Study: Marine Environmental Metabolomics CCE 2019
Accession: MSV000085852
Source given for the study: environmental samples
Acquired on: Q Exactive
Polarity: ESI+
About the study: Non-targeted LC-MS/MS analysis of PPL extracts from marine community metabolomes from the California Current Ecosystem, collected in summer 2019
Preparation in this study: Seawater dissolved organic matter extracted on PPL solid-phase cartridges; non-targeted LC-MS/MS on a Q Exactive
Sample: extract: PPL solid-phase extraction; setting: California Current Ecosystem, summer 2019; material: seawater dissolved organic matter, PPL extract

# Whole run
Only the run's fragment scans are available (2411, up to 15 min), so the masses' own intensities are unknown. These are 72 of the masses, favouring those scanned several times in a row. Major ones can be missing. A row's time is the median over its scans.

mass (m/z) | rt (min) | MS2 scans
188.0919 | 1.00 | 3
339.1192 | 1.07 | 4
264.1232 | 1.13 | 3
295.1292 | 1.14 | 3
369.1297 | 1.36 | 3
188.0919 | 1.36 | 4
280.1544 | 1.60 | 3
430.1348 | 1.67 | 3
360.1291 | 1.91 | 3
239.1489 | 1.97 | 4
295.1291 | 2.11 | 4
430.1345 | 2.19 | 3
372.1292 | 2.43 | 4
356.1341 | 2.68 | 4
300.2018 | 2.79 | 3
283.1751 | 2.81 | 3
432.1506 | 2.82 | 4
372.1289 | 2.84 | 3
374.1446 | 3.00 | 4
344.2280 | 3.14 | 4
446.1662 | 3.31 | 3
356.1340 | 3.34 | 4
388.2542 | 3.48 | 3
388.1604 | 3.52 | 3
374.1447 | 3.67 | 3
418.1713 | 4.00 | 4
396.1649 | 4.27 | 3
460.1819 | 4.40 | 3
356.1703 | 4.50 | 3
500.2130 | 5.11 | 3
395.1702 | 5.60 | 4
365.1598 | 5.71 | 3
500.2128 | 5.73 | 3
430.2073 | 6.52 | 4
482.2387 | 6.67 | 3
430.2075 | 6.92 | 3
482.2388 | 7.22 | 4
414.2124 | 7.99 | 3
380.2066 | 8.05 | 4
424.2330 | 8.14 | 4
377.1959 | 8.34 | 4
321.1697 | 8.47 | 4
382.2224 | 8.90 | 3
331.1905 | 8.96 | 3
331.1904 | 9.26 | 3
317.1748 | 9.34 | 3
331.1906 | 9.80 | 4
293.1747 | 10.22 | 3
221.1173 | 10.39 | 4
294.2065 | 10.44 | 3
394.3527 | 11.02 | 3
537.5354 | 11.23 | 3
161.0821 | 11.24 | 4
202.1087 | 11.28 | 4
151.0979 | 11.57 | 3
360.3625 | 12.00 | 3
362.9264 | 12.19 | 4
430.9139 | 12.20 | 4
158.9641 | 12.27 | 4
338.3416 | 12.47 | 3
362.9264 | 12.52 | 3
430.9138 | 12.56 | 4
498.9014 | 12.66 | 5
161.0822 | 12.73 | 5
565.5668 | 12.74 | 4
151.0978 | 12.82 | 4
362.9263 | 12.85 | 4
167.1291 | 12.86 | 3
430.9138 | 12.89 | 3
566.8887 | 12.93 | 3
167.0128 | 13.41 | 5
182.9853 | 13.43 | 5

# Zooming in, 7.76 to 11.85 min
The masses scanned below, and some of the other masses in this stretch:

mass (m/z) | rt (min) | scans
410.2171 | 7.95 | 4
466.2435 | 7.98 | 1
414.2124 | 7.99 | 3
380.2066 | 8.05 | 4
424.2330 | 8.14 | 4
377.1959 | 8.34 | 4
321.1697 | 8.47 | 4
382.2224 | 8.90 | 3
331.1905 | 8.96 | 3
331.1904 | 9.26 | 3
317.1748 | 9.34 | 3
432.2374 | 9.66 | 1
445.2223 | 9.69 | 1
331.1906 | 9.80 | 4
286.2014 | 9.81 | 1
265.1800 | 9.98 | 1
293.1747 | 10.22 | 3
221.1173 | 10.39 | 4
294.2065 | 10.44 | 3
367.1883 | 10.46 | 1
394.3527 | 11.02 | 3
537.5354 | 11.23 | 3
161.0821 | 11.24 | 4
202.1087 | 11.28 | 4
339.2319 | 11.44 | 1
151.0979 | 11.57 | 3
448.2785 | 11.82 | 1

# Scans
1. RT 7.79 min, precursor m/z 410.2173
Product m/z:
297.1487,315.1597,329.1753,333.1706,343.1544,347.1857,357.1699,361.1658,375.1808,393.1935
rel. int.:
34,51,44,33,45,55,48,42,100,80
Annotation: Ion C21H32NO7+, likely [M+NH4]+ of C21H28O7; structure open.
Peak assignments:
  393.1935 = C21H29O7+ (loss of NH3)
  375.1808 = C21H27O6+ (loss of H2O + NH3)
  361.1658 = C20H25O6+
  357.1699 = C21H25O5+ (loss of 2 H2O + NH3)
  347.1857 = C20H27O5+ (loss of CH5NO2)
  343.1544 = C20H23O5+
  333.1706 = C19H25O5+ (loss of C2H7NO2)
  329.1753 = C20H25O4+
  315.1597 = C19H23O4+
  297.1487 = C19H21O3+

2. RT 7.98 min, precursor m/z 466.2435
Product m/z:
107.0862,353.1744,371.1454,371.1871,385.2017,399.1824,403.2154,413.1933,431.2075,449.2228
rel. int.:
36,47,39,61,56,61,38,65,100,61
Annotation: Ion C24H36NO8+, likely [M+NH4]+ of C24H32O8; structure open.
Peak assignments:
  431.2075 = C24H31O7+ (loss of H2O + NH3)
  399.1824 = C23H27O6+
  385.2017 = C23H29O5+
  371.1871 = C22H27O5+
  107.0862 = C8H11+

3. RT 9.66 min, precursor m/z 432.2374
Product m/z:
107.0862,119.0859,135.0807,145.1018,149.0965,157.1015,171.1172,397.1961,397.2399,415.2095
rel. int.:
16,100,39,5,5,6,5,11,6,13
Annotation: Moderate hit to Eplerenone, COC(=O)C1C=C2CC(=O)CCC2(C)C23OC2CC2(C)C(CCC24CCC(=O)O4)C13; C24H30O6 as [M+NH4]+. The formula is firmer than the structure.
Peak assignments:
  135.0807 = C9H11O+
  119.0859 = C9H11+
  107.0862 = C8H11+

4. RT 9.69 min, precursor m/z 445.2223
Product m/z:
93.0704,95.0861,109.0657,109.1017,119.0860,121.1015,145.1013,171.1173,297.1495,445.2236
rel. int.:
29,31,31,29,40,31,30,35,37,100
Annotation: Ion formula probably C25H33O7+.
Peak assignments:
  445.2236 = C25H33O7+ precursor
  297.1495 = C19H21O3+
  171.1173 = C13H15+
  145.1013 = C11H13+
  121.1015 = C9H13+
  119.0860 = C9H11+
  109.1017 = C8H13+
  109.0657 = C7H9O+
  95.0861 = C7H11+
  93.0704 = C7H9+

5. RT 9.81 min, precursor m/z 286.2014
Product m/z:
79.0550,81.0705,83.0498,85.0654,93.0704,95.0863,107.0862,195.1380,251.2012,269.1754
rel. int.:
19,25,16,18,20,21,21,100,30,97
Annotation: Ion C15H28NO4+, likely [M+NH4]+ of C15H24O4; structure open.
Peak assignments:
  269.1754 = C15H25O4+ (loss of NH3)
  195.1380 = C12H19O2+ (loss of C3H9NO2)
  107.0862 = C8H11+
  95.0863 = C7H11+
  93.0704 = C7H9+
  85.0654 = C5H9O+
  83.0498 = C5H7O+
  81.0705 = C6H9+
  79.0550 = C6H7+

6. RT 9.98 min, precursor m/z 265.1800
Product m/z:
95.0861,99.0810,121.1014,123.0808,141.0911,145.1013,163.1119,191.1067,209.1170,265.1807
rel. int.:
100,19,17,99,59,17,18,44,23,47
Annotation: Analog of 1,7,7-Trimethyl-1,2,3,3a,5a,6,7,8-Octahydrocyclopenta[c]pentalene-4-Carboxylic Acid (CC1CCC2C(C(=O)O)=CC3CC(C)(C)CC132); mass difference +30.0106, +CH2O. Likely C16H24O3, observed as [M+H]+. Treat the relationship as a lead only.
Peak assignments:
  265.1807 = C16H25O3+ precursor
  191.1067 = C12H15O2+ (loss of C4H10O)
  163.1119 = C11H15O+
  145.1013 = C11H13+
  141.0911 = C8H13O2+
  123.0808 = C8H11O+
  121.1014 = C9H13+
  99.0810 = C6H11O+
  95.0861 = C7H11+

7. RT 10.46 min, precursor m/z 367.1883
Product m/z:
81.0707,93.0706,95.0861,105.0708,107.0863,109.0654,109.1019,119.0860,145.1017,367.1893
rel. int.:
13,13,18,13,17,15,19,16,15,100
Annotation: Ion C21H28NaO4+, likely [M+Na]+ of C21H28O4; structure open.
Peak assignments:
  367.1893 = C21H28NaO4+ precursor
  145.1017 = C11H13+
  119.0860 = C9H11+
  109.1019 = C8H13+
  109.0654 = C7H9O+
  107.0863 = C8H11+
  105.0708 = C8H9+
  95.0861 = C7H11+
  93.0706 = C7H9+
  81.0707 = C6H9+

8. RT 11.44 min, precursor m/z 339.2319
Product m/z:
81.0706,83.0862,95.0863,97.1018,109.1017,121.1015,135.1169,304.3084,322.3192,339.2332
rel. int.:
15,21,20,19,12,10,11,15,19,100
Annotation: Small ions: 135.1169 C10H15+, 121.1015 C9H13+, 109.1017 C8H13+, 97.1018 C7H13+, 95.0863 C7H11+, 83.0862 C6H11+, 81.0706 C6H9+. No formula scored well. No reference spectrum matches.

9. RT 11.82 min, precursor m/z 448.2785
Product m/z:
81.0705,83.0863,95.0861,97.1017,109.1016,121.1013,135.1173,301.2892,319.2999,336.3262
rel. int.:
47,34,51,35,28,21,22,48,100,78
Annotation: Small ions: 135.1173 C10H15+, 121.1013 C9H13+, 109.1016 C8H13+, 97.1017 C7H13+, 95.0861 C7H11+, 83.0863 C6H11+, 81.0705 C6H9+. No formula scored well. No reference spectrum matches.

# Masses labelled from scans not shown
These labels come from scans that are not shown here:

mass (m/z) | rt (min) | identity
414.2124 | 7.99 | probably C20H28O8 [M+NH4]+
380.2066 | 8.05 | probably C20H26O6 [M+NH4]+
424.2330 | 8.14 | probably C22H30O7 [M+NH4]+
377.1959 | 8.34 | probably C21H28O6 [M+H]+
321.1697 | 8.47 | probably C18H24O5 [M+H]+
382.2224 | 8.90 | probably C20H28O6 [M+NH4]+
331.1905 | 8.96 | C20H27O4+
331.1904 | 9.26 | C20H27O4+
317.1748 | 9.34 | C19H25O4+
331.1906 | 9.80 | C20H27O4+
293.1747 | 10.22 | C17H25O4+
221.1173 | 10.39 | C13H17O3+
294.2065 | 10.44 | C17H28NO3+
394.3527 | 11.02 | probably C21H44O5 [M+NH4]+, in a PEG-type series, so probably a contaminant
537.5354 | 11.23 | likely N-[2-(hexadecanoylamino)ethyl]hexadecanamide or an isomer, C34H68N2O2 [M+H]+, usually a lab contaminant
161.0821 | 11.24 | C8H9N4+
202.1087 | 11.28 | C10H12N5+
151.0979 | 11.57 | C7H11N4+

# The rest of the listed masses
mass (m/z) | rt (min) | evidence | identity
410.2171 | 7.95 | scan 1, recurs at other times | probably C21H28O7 [M+NH4]+ (perhaps background, or a peak's tail)
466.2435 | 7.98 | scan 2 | probably C24H32O8 [M+NH4]+
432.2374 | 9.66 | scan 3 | tentatively Eplerenone or an isomer, C24H30O6 [M+NH4]+
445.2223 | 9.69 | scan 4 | tentatively C25H33O7+
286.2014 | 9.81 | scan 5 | probably C15H24O4 [M+NH4]+
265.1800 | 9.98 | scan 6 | probably C16H24O3 [M+H]+
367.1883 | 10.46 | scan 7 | probably C21H28O4 [M+Na]+
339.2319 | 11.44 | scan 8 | unassigned
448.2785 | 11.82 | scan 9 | unassigned